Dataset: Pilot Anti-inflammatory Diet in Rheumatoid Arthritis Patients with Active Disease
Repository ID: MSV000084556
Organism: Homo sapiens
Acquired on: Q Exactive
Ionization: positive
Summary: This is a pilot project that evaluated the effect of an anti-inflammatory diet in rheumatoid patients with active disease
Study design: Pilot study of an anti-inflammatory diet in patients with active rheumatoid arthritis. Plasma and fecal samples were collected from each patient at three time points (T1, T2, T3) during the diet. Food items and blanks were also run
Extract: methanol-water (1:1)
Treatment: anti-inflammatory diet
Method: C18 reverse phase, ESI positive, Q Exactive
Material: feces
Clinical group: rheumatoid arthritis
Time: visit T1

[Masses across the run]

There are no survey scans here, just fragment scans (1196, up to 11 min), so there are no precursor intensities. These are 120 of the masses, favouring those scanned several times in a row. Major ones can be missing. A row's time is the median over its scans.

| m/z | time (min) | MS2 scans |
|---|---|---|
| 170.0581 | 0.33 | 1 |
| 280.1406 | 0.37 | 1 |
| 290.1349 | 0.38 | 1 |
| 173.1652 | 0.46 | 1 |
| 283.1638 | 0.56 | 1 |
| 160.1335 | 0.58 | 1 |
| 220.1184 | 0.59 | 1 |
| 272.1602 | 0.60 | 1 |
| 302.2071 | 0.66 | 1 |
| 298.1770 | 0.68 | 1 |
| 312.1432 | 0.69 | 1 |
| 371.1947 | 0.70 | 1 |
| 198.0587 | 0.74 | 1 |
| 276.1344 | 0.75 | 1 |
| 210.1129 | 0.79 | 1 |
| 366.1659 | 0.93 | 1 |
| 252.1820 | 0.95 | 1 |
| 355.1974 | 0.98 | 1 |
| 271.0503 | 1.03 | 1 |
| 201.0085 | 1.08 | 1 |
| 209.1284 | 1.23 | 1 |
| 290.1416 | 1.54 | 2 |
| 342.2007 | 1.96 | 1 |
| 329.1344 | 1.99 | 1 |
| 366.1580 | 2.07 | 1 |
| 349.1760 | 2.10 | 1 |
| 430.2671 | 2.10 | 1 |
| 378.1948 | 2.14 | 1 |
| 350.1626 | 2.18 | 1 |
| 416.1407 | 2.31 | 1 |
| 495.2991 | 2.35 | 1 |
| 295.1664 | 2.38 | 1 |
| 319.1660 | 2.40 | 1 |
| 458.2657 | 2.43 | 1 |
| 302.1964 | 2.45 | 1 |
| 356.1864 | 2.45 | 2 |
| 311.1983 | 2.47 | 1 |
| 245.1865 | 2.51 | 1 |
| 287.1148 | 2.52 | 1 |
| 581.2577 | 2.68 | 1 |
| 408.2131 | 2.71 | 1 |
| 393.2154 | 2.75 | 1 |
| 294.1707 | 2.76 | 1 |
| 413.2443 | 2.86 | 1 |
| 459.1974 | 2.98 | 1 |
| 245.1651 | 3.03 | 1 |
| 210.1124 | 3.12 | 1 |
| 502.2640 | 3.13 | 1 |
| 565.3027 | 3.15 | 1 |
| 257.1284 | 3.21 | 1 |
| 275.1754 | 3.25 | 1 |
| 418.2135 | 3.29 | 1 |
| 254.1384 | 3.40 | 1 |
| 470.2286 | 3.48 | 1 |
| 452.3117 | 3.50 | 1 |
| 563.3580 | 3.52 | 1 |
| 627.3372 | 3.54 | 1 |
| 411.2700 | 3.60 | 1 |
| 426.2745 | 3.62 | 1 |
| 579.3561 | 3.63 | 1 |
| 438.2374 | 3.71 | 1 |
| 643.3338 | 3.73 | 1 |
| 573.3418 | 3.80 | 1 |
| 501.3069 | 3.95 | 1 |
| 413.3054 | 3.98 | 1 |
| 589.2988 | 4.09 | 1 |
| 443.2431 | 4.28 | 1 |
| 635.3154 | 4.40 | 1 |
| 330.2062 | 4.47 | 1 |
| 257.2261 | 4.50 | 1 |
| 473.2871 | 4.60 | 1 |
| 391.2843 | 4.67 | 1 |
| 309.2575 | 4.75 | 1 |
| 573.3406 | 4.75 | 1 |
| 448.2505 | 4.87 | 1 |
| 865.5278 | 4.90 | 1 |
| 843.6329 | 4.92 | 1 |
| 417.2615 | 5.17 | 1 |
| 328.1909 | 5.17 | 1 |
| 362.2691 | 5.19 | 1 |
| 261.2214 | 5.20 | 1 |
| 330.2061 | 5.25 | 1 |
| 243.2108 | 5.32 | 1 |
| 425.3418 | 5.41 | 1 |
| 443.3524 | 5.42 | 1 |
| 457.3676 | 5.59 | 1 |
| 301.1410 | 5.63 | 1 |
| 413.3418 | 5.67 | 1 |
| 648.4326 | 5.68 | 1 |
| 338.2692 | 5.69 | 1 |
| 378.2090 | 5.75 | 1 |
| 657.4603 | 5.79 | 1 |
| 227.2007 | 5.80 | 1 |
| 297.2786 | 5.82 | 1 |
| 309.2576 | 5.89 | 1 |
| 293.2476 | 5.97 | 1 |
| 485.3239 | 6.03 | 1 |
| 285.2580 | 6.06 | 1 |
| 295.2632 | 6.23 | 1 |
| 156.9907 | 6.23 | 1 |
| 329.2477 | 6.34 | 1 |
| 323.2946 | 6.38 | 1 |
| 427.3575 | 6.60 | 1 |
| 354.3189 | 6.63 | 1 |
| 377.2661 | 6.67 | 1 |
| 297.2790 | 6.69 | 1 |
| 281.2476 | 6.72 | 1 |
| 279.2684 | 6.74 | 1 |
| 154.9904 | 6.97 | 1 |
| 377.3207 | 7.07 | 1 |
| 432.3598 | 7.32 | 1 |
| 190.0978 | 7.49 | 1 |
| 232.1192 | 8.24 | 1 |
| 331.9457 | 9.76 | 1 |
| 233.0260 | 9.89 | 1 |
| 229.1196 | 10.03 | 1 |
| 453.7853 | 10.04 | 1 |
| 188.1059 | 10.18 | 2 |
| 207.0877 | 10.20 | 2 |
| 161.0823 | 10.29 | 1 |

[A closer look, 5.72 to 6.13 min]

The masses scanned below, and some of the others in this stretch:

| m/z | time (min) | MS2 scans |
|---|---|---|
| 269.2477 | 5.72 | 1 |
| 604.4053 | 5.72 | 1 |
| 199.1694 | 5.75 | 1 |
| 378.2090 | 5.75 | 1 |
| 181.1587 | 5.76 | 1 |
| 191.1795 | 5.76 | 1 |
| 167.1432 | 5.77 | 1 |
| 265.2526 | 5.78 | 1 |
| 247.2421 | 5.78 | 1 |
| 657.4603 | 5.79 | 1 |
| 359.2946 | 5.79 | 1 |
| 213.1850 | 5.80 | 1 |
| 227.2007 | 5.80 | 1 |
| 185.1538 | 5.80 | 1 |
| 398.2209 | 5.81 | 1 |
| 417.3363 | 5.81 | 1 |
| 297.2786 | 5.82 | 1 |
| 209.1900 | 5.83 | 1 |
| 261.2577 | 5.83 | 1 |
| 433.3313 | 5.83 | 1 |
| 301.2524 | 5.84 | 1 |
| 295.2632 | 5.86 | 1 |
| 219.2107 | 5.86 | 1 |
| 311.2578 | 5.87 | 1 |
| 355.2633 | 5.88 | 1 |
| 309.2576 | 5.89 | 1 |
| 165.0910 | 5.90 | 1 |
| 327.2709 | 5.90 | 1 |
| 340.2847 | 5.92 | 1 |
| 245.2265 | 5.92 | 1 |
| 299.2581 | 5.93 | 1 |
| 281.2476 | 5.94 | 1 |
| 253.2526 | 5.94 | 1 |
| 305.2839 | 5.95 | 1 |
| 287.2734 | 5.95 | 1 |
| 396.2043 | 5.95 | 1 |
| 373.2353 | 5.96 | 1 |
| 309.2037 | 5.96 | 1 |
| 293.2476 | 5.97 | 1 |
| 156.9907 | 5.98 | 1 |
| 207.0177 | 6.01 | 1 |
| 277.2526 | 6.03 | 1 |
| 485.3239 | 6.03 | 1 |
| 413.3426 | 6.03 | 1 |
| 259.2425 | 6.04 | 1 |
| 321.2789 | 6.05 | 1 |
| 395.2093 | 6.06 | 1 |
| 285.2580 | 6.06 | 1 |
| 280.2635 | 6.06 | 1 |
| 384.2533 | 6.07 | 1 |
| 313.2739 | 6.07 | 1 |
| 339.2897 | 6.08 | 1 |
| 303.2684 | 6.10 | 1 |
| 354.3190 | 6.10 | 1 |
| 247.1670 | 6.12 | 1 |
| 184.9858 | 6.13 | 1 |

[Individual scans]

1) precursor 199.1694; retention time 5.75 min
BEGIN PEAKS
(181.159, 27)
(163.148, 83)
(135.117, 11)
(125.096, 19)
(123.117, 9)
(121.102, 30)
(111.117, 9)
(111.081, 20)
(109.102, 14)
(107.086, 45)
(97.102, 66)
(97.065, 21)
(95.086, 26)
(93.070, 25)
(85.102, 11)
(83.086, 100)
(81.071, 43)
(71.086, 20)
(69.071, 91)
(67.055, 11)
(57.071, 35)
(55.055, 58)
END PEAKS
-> Ion formula C12H23O2+; adduct and structure open. Estimated probability 1.00.
Assigned peaks:
  181.159: C12H21O+ (H2O lost)
  163.148: C12H19+ (2 H2O lost)
  135.117: C10H15+
  125.096: C8H13O+ (C4H10O lost)
  123.117: C9H15+ (C3H8O2 lost)
  121.102: C9H13+
  111.117: C8H15+ (C4H8O2 lost)
  111.081: C7H11O+ (C5H12O lost)
  109.102: C8H13+ (C4H10O2 lost)
  107.086: C8H11+
  97.102: C7H13+
  97.065: C6H9O+
  95.086: C7H11+
  93.070: C7H9+
  85.102: C6H13+
  83.086: C6H11+
  81.071: C6H9+
  71.086: C5H11+
  69.071: C5H9+
  67.055: C5H7+
  57.071: C4H9+
  55.055: C4H7+

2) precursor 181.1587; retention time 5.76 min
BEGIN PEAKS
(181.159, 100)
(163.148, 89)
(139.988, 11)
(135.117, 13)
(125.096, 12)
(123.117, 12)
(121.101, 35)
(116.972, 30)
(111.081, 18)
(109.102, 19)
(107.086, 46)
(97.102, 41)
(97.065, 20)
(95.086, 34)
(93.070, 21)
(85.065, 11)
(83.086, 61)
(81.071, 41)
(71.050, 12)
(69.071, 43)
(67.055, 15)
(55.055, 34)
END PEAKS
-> Ion formula C12H21O+; adduct and structure open. Estimated probability 1.00.
Assigned peaks:
  181.159: C12H21O+ (precursor)
  163.148: C12H19+ (H2O lost)
  135.117: C10H15+ (C2H6O lost)
  125.096: C8H13O+ (C4H8 lost)
  123.117: C9H15+ (C3H6O lost)
  121.101: C9H13+ (C3H8O lost)
  111.081: C7H11O+ (C5H10 lost)
  109.102: C8H13+ (C4H8O lost)
  107.086: C8H11+ (C4H10O lost)
  97.102: C7H13+ (C5H8O lost)
  97.065: C6H9O+ (C6H12 lost)
  95.086: C7H11+ (C5H10O lost)
  93.070: C7H9+ (C5H12O lost)
  85.065: C5H9O+ (C7H12 lost)
  83.086: C6H11+ (C6H10O lost)
  81.071: C6H9+
  71.050: C4H7O+
  69.071: C5H9+
  67.055: C5H7+
  55.055: C4H7+

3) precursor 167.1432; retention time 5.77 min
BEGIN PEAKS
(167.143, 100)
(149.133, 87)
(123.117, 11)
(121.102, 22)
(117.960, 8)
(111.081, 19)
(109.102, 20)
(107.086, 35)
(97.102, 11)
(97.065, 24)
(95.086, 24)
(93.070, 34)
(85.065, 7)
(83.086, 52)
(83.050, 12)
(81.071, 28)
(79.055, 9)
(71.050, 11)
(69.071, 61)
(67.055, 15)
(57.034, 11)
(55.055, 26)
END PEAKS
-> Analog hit: 12-Hydroxy lauric acid | O=C(O)CCCCCCCCCCCO | [M+H-2H2O]+ | delta -14.0157 | -CH2. Ion formula C11H19O+.
Assigned peaks:
  167.143: C11H19O+ (precursor)
  149.133: C11H17+ (H2O lost)
  123.117: C9H15+ (C2H4O lost)
  121.102: C9H13+ (C2H6O lost)
  111.081: C7H11O+ (C4H8 lost)
  109.102: C8H13+ (C3H6O lost)
  107.086: C8H11+ (C3H8O lost)
  97.102: C7H13+ (C4H6O lost)
  97.065: C6H9O+ (C5H10 lost)
  95.086: C7H11+ (C4H8O lost)
  93.070: C7H9+ (C4H10O lost)
  85.065: C5H9O+ (C6H10 lost)
  83.086: C6H11+ (C5H8O lost)
  83.050: C5H7O+ (C6H12 lost)
  81.071: C6H9+ (C5H10O lost)
  79.055: C6H7+ (C5H12O lost)
  71.050: C4H7O+ (C7H12 lost)
  69.071: C5H9+ (C6H10O lost)
  67.055: C5H7+
  57.034: C3H5O+
  55.055: C4H7+

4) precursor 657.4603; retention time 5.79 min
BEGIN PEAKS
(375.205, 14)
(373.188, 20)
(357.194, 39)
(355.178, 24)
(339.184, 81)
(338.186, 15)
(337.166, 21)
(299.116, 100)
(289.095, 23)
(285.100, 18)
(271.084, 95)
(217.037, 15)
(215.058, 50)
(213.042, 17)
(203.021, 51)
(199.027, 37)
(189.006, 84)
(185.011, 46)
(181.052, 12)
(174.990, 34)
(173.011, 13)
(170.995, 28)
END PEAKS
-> Ranked ion formulas (unconfirmed): C35H66N2O7P+, score 0.45.

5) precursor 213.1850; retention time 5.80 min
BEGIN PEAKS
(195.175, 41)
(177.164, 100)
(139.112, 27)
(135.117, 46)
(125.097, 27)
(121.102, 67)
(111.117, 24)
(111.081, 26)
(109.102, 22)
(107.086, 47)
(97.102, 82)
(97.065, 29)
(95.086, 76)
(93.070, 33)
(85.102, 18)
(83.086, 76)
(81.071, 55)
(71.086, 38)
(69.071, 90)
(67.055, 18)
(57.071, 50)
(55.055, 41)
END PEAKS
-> Ion formula C13H25O2+; adduct and structure open. Estimated probability 1.00.
Ranked candidates:
  13-Hydroxytridecanoic acid, O=C(O)CCCCCCCCCCCCO as [M+H-H2O]+ 4%
  delta-Tridecalactone, CCCCCCCCC1CCCC(=O)O1 as [M+H]+ 4%
  8-hydroxytridecanoic acid, CCCCCC(O)CCCCCCC(=O)O as [M+H-H2O]+ 3%
  not listed 89%
Assigned peaks:
  195.175: C13H23O+ (H2O lost)
  177.164: C13H21+ (2 H2O lost)
  139.112: C9H15O+ (C4H10O lost)
  135.117: C10H15+
  125.097: C8H13O+ (C5H12O lost)
  111.117: C8H15+
  111.081: C7H11O+
  109.102: C8H13+
  107.086: C8H11+
  97.102: C7H13+
  97.065: C6H9O+
  95.086: C7H11+
  93.070: C7H9+
  85.102: C6H13+
  83.086: C6H11+
  81.071: C6H9+
  71.086: C5H11+
  69.071: C5H9+
  67.055: C5H7+
  57.071: C4H9+
  55.055: C4H7+

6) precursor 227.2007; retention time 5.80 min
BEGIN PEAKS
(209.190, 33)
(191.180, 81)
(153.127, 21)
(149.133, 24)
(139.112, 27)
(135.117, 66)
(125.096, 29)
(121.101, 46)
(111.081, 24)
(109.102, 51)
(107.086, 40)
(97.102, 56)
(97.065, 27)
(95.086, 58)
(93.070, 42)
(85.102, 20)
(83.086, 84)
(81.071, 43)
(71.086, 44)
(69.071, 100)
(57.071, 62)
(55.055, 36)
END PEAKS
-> Ion formula C14H27O2+; adduct and structure open. Estimated probability 1.00.
Assigned peaks:
  209.190: C14H25O+ (H2O lost)
  191.180: C14H23+ (2 H2O lost)
  153.127: C10H17O+ (C4H10O lost)
  149.133: C11H17+
  139.112: C9H15O+ (C5H12O lost)
  125.096: C8H13O+
  121.101: C9H13+
  111.081: C7H11O+
  109.102: C8H13+
  107.086: C8H11+
  97.102: C7H13+
  97.065: C6H9O+
  95.086: C7H11+
  93.070: C7H9+
  85.102: C6H13+
  83.086: C6H11+
  81.071: C6H9+
  71.086: C5H11+
  69.071: C5H9+
  57.071: C4H9+
  55.055: C4H7+

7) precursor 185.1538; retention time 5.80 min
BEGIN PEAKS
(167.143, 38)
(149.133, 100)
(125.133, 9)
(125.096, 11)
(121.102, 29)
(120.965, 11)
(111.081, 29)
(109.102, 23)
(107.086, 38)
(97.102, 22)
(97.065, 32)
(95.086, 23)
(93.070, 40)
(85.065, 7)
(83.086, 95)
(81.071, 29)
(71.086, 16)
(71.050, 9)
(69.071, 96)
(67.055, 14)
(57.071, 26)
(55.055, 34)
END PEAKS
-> Likely delta-Undecalactone, CCCCCCC1CCCC(=O)O1 or a close isomer (C11H20O2, [M+H]+). Estimated probability 0.80.
Ranked candidates:
  delta-Undecalactone, CCCCCCC1CCCC(=O)O1 as [M+H]+ 18%
  11-hydroxyundecanoic acid, O=C(O)CCCCCCCCCCO as [M+H-H2O]+ 6%
  CCCCCCC1(C)CCC(=O)O1 as [M+H]+ 4%
  not listed 72%
Assigned peaks:
  167.143: C11H19O+ (H2O lost)
  149.133: C11H17+ (2 H2O lost)
  125.133: C9H17+ (C2H4O2 lost)
  125.096: C8H13O+ (C3H8O lost)
  121.102: C9H13+
  111.081: C7H11O+ (C4H10O lost)
  109.102: C8H13+ (C3H8O2 lost)
  107.086: C8H11+
  97.102: C7H13+ (C4H8O2 lost)
  97.065: C6H9O+ (C5H12O lost)
  95.086: C7H11+ (C4H10O2 lost)
  93.070: C7H9+
  85.065: C5H9O+
  83.086: C6H11+
  81.071: C6H9+
  71.086: C5H11+
  71.050: C4H7O+
  69.071: C5H9+
  67.055: C5H7+
  57.071: C4H9+
  55.055: C4H7+

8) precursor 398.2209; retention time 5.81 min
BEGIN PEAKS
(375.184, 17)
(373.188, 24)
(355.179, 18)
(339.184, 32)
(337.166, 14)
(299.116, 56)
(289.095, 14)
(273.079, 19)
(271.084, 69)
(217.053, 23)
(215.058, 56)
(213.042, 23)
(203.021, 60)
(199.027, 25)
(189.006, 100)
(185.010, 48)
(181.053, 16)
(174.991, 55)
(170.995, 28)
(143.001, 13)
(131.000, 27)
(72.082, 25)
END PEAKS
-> Low-mass fragments fit 72.082 C4H10N+.

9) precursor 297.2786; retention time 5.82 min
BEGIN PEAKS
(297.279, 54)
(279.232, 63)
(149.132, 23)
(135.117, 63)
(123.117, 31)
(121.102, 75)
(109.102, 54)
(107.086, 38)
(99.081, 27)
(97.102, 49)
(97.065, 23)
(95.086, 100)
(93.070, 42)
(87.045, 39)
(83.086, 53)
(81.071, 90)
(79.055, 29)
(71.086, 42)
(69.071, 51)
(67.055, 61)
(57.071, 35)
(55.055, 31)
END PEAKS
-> C19H37O2+; most likely C19H36O2 as [M+H]+. No structure assigned. Estimated probability 0.75.
Assigned peaks:
  297.279: C19H37O2+ (precursor)
  149.132: C11H17+
  135.117: C10H15+
  123.117: C9H15+
  121.102: C9H13+
  109.102: C8H13+
  107.086: C8H11+
  99.081: C6H11O+
  97.102: C7H13+
  97.065: C6H9O+
  95.086: C7H11+
  93.070: C7H9+
  87.045: C4H7O2+
  83.086: C6H11+
  81.071: C6H9+
  79.055: C6H7+
  71.086: C5H11+
  69.071: C5H9+
  67.055: C5H7+
  57.071: C4H9+
  55.055: C4H7+

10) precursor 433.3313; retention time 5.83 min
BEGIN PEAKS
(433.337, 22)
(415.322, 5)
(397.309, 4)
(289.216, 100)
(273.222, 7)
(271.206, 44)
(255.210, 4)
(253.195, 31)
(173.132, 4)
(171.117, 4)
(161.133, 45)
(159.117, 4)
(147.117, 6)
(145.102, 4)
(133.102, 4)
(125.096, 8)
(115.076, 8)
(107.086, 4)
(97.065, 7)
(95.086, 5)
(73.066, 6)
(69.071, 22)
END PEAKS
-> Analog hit: Tigogenin | CC1CCC2(OC1)OC1CC3C4CCC5CC(O)CCC5(C)C4CCC3(C)C1C2C | [M+H]+ | delta +15.9949 | +O. That gives C27H44O4 ([M+H]+). The scaffold is a hypothesis.
Assigned peaks:
  433.337: C27H45O4+ (precursor)
  289.216: C19H29O2+
  273.222: C19H29O+
  271.206: C19H27O+
  173.132: C13H17+
  161.133: C12H17+
  159.117: C12H15+
  147.117: C11H15+
  145.102: C11H13+
  133.102: C10H13+
  125.096: C8H13O+
  107.086: C8H11+
  97.065: C6H9O+
  95.086: C7H11+
  69.071: C5H9+

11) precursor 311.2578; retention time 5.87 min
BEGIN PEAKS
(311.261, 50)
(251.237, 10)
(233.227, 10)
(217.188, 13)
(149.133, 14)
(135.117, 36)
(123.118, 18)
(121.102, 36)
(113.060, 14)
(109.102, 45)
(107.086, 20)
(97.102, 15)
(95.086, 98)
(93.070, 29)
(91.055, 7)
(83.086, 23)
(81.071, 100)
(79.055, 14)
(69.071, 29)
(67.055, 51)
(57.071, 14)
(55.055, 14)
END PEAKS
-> Ion formula C19H35O3+; adduct and structure open. Estimated probability 1.00.
Assigned peaks:
  311.261: C19H35O3+ (precursor)
  251.237: C17H31O+ (C2H4O2 lost)
  233.227: C17H29+ (C2H6O3 lost)
  149.133: C11H17+
  135.117: C10H15+
  123.118: C9H15+
  121.102: C9H13+
  113.060: C6H9O2+
  109.102: C8H13+
  107.086: C8H11+
  97.102: C7H13+
  95.086: C7H11+
  93.070: C7H9+
  91.055: C7H7+
  83.086: C6H11+
  81.071: C6H9+
  79.055: C6H7+
  69.071: C5H9+
  67.055: C5H7+
  57.071: C4H9+
  55.055: C4H7+

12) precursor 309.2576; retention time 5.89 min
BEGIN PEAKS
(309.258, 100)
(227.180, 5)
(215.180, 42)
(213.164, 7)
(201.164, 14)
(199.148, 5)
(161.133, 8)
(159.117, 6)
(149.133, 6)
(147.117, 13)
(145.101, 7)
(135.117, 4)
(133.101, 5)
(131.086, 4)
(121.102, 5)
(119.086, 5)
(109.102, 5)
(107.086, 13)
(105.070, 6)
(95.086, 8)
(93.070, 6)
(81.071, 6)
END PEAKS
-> Tentative composition C23H33+. Estimated probability 0.78.
Assigned peaks:
  309.258: C23H33+ (precursor)
  227.180: C17H23+ (C6H10 lost)
  215.180: C16H23+ (C7H10 lost)
  213.164: C16H21+ (C7H12 lost)
  201.164: C15H21+
  199.148: C15H19+
  161.133: C12H17+
  159.117: C12H15+
  149.133: C11H17+
  147.117: C11H15+
  145.101: C11H13+
  135.117: C10H15+
  133.101: C10H13+
  131.086: C10H11+
  121.102: C9H13+
  119.086: C9H11+
  109.102: C8H13+
  107.086: C8H11+
  105.070: C8H9+
  95.086: C7H11+
  93.070: C7H9+
  81.071: C6H9+

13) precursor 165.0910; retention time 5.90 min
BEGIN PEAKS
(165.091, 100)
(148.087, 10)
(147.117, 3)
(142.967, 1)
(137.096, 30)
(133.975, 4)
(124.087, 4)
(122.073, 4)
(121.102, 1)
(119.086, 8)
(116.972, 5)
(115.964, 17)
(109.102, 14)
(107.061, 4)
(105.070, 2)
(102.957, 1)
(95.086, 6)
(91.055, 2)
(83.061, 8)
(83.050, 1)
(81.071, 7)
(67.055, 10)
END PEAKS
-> Ion formula C10H13O2+; adduct and structure open. Possibly formed in the source. Estimated probability 0.99.
Assigned peaks:
  165.091: C10H13O2+ (precursor)
  137.096: C9H13O+ (CO lost)
  122.073: C8H10O+•
  119.086: C9H11+ (CH2O2 lost)
  109.102: C8H13+ (C2O2 lost)
  105.070: C8H9+ (C2H4O2 lost)
  95.086: C7H11+ (C3H2O2 lost)
  91.055: C7H7+ (C3H6O2 lost)
  81.071: C6H9+ (C4H4O2 lost)
  67.055: C5H7+ (C5H6O2 lost)

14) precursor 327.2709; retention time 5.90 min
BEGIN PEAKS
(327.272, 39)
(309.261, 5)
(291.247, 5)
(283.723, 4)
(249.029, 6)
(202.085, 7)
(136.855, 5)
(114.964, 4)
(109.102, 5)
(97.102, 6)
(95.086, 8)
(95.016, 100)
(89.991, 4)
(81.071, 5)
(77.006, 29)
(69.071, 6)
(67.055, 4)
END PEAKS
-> Low-mass fragments fit 109.102 C8H13+, 97.102 C7H13+, 95.086 C7H11+.

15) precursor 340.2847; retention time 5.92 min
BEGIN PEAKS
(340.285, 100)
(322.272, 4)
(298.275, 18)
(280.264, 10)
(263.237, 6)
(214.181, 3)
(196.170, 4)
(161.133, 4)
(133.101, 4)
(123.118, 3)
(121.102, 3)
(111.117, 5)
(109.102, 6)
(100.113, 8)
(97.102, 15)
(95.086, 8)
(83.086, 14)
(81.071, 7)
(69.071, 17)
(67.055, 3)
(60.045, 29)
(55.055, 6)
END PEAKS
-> C20H38NO3+; most likely C20H37NO3 as [M+H]+. No structure assigned. Estimated probability 0.78.
Assigned peaks:
  340.285: C20H38NO3+ (precursor)
  298.275: C18H36NO2+ (C2H2O lost)
  280.264: C18H34NO+ (C2H4O2 lost)
  214.181: C12H24NO2+
  196.170: C12H22NO+
  161.133: C12H17+
  133.101: C10H13+
  123.118: C9H15+
  121.102: C9H13+
  111.117: C8H15+
  109.102: C8H13+
  100.113: C6H14N+
  97.102: C7H13+
  95.086: C7H11+
  83.086: C6H11+
  81.071: C6H9+
  69.071: C5H9+
  67.055: C5H7+
  60.045: C2H6NO+
  55.055: C4H7+

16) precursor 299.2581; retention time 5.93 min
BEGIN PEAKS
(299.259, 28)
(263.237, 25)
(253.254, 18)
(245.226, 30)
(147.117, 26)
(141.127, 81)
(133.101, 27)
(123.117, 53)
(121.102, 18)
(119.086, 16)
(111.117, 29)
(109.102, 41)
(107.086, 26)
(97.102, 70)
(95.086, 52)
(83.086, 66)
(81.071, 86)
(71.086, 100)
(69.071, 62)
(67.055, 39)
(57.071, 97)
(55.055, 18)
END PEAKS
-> C18H35O3+; most likely C18H34O3 as [M+H]+. No structure assigned. Estimated probability 0.83. Class: Fatty Acyls.
Assigned peaks:
  299.259: C18H35O3+ (precursor)
  263.237: C18H31O+ (2 H2O lost)
  253.254: C17H33O+ (CH2O2 lost)
  245.226: C18H29+ (3 H2O lost)
  147.117: C11H15+
  141.127: C9H17O+
  133.101: C10H13+
  123.117: C9H15+
  121.102: C9H13+
  119.086: C9H11+
  111.117: C8H15+
  109.102: C8H13+
  107.086: C8H11+
  97.102: C7H13+
  95.086: C7H11+
  83.086: C6H11+
  81.071: C6H9+
  71.086: C5H11+
  69.071: C5H9+
  67.055: C5H7+
  57.071: C4H9+
  55.055: C4H7+

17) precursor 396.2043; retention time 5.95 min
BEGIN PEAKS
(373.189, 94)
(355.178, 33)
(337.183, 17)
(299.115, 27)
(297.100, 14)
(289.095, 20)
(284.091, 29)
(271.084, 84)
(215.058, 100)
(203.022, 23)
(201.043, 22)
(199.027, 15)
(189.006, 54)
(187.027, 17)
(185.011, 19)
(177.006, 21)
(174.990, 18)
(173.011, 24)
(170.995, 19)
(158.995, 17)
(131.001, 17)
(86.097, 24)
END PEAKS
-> Reads as metal adduct ion. Estimated probability 0.60.

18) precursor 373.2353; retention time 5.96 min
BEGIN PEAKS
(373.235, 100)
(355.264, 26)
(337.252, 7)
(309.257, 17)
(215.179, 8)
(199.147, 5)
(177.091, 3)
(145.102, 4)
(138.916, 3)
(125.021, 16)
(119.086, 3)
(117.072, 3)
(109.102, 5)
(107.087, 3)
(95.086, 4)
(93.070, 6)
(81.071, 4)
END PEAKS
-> Tentative composition C21H34NaO4+. A better scan would help confirm this. Estimated probability 0.69.
Ranked candidates for C21H34O4 [M+Na]+:
  Tetrahydrocorticosterone, CC12CC(O)C3C(CCC4CC(O)CCC43C)C1CCC2C(=O)CO 20%
  not listed 80%
Assigned peaks:
  373.235: C21H34NaO4+ (precursor)
  215.179: C16H23+
  177.091: C11H13O2+
  145.102: C11H13+
  125.021: C4H6NaO3+
  119.086: C9H11+
  109.102: C8H13+
  107.087: C8H11+
  95.086: C7H11+
  93.070: C7H9+
  81.071: C6H9+

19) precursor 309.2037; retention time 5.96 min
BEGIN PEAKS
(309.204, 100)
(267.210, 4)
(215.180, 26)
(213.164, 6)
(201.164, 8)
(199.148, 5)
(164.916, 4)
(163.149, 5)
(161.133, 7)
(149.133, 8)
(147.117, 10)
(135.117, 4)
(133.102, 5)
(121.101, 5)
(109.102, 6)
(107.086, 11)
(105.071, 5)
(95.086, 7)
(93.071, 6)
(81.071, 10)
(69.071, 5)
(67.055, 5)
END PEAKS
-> Likely 2,2,4-Trimethyl-1,3-pentadienol diisobutyrate, CC(C)C(=O)OCC(C)(C)C(OC(=O)C(C)C)C(C)C (C16H30O4, [M+Na]+). This ion alone may not settle the call. Estimated probability 0.70.
Assigned peaks:
  309.204: C16H30NaO4+ (precursor)
  215.180: C16H23+
  213.164: C16H21+
  201.164: C15H21+
  199.148: C15H19+
  163.149: C12H19+
  161.133: C12H17+
  149.133: C11H17+
  147.117: C11H15+
  135.117: C10H15+
  133.102: C10H13+
  121.101: C9H13+
  109.102: C8H13+
  107.086: C8H11+
  105.071: C8H9+
  95.086: C7H11+
  93.071: C7H9+
  81.071: C6H9+
  69.071: C5H9+
  67.055: C5H7+

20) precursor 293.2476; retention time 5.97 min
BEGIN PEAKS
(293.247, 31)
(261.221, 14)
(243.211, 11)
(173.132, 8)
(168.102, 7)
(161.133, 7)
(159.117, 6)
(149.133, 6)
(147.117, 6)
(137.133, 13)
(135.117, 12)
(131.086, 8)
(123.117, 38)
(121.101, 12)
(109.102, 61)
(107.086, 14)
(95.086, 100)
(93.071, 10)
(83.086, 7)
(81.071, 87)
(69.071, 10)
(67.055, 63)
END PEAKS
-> Tentatively the lipid FA 18:3 methyl ester (C19H32O2, [M+H]+). Estimated probability 0.59.
Assigned peaks:
  293.247: C19H33O2+ (precursor)
  243.211: C18H27+
  161.133: C12H17+
  159.117: C12H15+
  149.133: C11H17+
  147.117: C11H15+
  137.133: C10H17+
  135.117: C10H15+
  131.086: C10H11+
  123.117: C9H15+
  121.101: C9H13+
  109.102: C8H13+
  107.086: C8H11+
  95.086: C7H11+
  93.071: C7H9+
  83.086: C6H11+
  81.071: C6H9+
  69.071: C5H9+
  67.055: C5H7+

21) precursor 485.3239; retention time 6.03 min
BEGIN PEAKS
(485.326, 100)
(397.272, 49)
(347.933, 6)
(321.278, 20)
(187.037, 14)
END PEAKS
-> Tentative composition C28H46NaO5+. This ion alone may not settle the call. Estimated probability 0.53.
Assigned peaks:
  485.326: C28H46NaO5+ (precursor)
  397.272: C24H38NaO3+ (C4H8O2 lost)
  321.278: C19H38NaO2+
  187.037: C9H8NaO3+

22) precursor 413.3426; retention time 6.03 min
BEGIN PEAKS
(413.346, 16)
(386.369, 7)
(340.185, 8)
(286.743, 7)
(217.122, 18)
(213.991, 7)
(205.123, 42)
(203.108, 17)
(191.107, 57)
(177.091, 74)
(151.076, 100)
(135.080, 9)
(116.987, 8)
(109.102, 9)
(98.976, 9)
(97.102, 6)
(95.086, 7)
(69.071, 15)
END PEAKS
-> [M+H]+ of C28H44O2; a weak lead is CC(C)=CCCC(C)CCCC(C)=CCCC1(C)CCc2cc(O)c(C)c(C)c2O1 or something close to it. Estimated probability 0.52.
Ranked candidates for C28H44O2 [M+H]+:
  CC(C)=CCCC(C)CCCC(C)=CCCC1(C)CCc2cc(O)c(C)c(C)c2O1 30%
  CC(=CCCC1(C)CCc2c(C)c(O)cc(C)c2O1)CCC=C(C)CCCC(C)C 20%
  C=CC(C(C)CCC=C(C)CCCC(C)C)C1(C)CCc2c(C)c(O)cc(C)c2O1 3%
  not listed 47%
Assigned peaks:
  413.346: C28H45O2+ (precursor)
  217.122: C14H17O2+
  205.123: C13H17O2+
  203.108: C13H15O2+
  191.107: C12H15O2+
  177.091: C11H13O2+
  151.076: C9H11O2+
  135.080: C9H11O+
  109.102: C8H13+
  97.102: C7H13+
  95.086: C7H11+
  69.071: C5H9+

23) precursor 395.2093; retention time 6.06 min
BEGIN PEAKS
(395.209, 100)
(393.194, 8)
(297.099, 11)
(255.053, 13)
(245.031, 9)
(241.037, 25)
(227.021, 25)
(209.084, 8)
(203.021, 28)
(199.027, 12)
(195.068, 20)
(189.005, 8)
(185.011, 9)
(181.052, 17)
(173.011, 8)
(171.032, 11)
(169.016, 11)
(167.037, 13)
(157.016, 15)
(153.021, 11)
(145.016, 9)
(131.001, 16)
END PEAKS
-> Reads as metal adduct ion. Estimated probability 0.73.

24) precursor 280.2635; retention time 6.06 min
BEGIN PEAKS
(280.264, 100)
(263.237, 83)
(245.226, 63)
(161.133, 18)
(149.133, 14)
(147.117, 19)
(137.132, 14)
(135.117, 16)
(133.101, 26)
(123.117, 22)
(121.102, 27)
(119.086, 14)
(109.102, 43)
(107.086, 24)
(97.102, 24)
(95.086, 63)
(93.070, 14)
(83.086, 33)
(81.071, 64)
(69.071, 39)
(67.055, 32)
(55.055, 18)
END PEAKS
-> Tentatively the lipid FA 18:2 amide (C18H33NO, [M+H]+). Estimated probability 0.66.
Assigned peaks:
  280.264: C18H34NO+ (precursor)
  263.237: C18H31O+ (NH3 lost)
  245.226: C18H29+ (H2O + NH3 lost)
  149.133: C11H17+
  147.117: C11H15+
  137.132: C10H17+
  135.117: C10H15+
  133.101: C10H13+
  123.117: C9H15+
  121.102: C9H13+
  119.086: C9H11+
  109.102: C8H13+
  107.086: C8H11+
  97.102: C7H13+
  95.086: C7H11+
  93.070: C7H9+
  83.086: C6H11+
  81.071: C6H9+
  69.071: C5H9+
  67.055: C5H7+
  55.055: C4H7+

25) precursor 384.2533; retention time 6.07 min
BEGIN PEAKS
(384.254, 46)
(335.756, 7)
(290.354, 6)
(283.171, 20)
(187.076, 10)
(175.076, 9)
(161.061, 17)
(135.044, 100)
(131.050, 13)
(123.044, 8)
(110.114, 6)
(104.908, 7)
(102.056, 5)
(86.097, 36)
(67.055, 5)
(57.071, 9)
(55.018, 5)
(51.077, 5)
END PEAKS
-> Putatively guineensine (C24H33NO3, [M+H]+): C(C=Cc1ccc2c(c1)OCO2)CCCCCC=CC=CC(=O)NCC(C)C Chain isomers are possible.
Assigned peaks:
  384.254: C24H34NO3+ (precursor)
  283.171: C19H23O2+
  187.076: C12H11O2+
  175.076: C11H11O2+
  161.061: C10H9O2+
  135.044: C8H7O2+
  131.050: C9H7O+
  123.044: C7H7O2+
  86.097: C5H12N+
  67.055: C5H7+
  57.071: C4H9+

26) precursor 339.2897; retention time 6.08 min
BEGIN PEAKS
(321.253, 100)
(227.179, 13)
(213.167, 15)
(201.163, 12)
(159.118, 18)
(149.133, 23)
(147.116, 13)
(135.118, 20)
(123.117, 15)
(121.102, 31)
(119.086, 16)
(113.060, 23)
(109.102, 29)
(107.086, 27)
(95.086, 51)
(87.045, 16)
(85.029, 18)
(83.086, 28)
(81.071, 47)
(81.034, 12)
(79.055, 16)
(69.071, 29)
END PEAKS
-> Ion formula C21H39O3+; adduct and structure open. Estimated probability 0.93.
Assigned peaks:
  159.118: C12H15+
  149.133: C11H17+
  147.116: C11H15+
  135.118: C10H15+
  123.117: C9H15+
  121.102: C9H13+
  119.086: C9H11+
  113.060: C6H9O2+
  109.102: C8H13+
  107.086: C8H11+
  95.086: C7H11+
  87.045: C4H7O2+
  85.029: C4H5O2+
  83.086: C6H11+
  81.071: C6H9+
  81.034: C5H5O+
  79.055: C6H7+
  69.071: C5H9+

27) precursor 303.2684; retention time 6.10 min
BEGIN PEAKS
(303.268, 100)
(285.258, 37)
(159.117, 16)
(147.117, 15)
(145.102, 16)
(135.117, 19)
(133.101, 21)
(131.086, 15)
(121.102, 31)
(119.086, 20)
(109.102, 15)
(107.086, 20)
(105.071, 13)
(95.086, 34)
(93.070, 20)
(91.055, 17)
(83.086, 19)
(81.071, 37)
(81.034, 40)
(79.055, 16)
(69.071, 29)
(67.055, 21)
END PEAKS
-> Ion formula C21H35O+; adduct and structure open. Estimated probability 1.00.
Assigned peaks:
  303.268: C21H35O+ (precursor)
  285.258: C21H33+ (H2O lost)
  159.117: C12H15+
  147.117: C11H15+
  145.102: C11H13+
  135.117: C10H15+
  133.101: C10H13+
  131.086: C10H11+
  121.102: C9H13+
  119.086: C9H11+
  109.102: C8H13+
  107.086: C8H11+
  105.071: C8H9+
  95.086: C7H11+
  93.070: C7H9+
  91.055: C7H7+
  83.086: C6H11+
  81.071: C6H9+
  81.034: C5H5O+
  79.055: C6H7+
  69.071: C5H9+
  67.055: C5H7+

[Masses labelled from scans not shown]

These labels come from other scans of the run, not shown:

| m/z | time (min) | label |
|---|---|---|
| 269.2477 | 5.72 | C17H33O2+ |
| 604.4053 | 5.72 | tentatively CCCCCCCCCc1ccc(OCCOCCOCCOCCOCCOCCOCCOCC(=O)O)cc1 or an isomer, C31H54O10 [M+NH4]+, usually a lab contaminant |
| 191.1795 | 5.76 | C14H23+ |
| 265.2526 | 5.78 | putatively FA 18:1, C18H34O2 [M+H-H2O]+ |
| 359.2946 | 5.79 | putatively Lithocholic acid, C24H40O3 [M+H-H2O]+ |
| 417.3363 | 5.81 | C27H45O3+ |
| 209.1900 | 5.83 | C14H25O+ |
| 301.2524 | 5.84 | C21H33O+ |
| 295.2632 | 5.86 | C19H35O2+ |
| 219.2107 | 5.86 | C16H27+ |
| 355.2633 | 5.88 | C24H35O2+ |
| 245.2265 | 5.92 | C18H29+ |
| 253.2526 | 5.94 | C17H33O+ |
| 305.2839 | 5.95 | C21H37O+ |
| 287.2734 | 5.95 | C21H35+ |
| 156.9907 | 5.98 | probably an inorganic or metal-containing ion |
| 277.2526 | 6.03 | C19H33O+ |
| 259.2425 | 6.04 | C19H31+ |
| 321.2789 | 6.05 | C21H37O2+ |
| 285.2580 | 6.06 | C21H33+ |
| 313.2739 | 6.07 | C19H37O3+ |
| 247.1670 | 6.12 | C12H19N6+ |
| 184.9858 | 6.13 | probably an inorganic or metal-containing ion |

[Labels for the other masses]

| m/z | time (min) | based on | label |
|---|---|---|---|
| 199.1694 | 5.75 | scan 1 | C12H23O2+ |
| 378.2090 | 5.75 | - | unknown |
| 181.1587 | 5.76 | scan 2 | C12H21O+ |
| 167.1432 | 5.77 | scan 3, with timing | probably [M+H-H2O]+ of the molecule that gives 185.1538 (likely delta-Undecalactone or an isomer) |
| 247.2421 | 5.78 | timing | probably [M+H-2H2O]+ of the molecule that gives 265.2526 (putatively FA 18:1) |
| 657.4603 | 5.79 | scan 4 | unknown |
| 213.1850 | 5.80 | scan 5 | C13H25O2+ |
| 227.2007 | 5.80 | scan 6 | C14H27O2+ |
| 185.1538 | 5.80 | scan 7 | likely delta-Undecalactone or an isomer, C11H20O2 [M+H]+ |
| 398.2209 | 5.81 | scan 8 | unknown |
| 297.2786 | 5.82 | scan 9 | probably C19H36O2 [M+H]+ |
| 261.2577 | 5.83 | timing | probably [M+H-2H2O]+ of the molecule that gives 297.2786 (C19H36O2) |
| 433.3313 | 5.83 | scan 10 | probably C27H44O4 [M+H]+ |
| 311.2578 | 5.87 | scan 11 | C19H35O3+ |
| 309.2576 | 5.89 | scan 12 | tentatively C23H33+ |
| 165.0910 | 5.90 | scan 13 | C10H13O2+ |
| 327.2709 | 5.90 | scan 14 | unknown |
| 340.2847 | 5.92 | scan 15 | probably C20H37NO3 [M+H]+ |
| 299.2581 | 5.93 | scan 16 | probably C18H34O3 [M+H]+ |
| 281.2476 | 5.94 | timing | probably [M+H-H2O]+ of the molecule that gives 299.2581 (C18H34O3) |
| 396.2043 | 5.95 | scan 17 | probably a metal adduct ion |
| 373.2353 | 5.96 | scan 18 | tentatively C21H34NaO4+ |
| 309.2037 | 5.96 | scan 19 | likely 2,2,4-Trimethyl-1,3-pentadienol diisobutyrate, C16H30O4 [M+Na]+, usually a lab contaminant |
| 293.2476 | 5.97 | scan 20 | tentatively FA 18:3 methyl ester, C19H32O2 [M+H]+ |
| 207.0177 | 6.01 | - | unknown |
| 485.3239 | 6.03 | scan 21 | tentatively C28H46NaO5+ |
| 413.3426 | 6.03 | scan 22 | tentatively CC(C)=CCCC(C)CCCC(C)=CCCC1(C)CCc2cc(O)c(C)c(C)c2O1 or an isomer, C28H44O2 [M+H]+ |
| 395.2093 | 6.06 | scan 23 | probably a metal adduct ion |
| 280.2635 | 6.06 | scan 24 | tentatively FA 18:2 amide, C18H33NO [M+H]+ |
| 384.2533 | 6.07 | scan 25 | putatively guineensine or an isomer, C24H33NO3 [M+H]+ |
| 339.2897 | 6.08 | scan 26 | C21H39O3+ |
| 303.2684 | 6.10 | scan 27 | C21H35O+ |
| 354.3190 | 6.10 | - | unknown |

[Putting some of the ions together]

- At 5.78 min, 2 masses probably come from one molecule, putatively FA 18:1 (C18H34O2): 265.2526 [M+H-H2O]+ and 247.2421 [M+H-2H2O]+.
- At 5.80 min, 2 masses probably come from one molecule, likely delta-Undecalactone or an isomer (C11H20O2): 185.1538 [M+H]+ and 167.1432 [M+H-H2O]+.
- At 5.82 min, 2 masses probably come from one molecule, C19H36O2: 297.2786 [M+H]+ and 261.2577 [M+H-2H2O]+.
- At 5.93 min, 2 masses probably come from one molecule, C18H34O3: 299.2581 [M+H]+ and 281.2476 [M+H-H2O]+.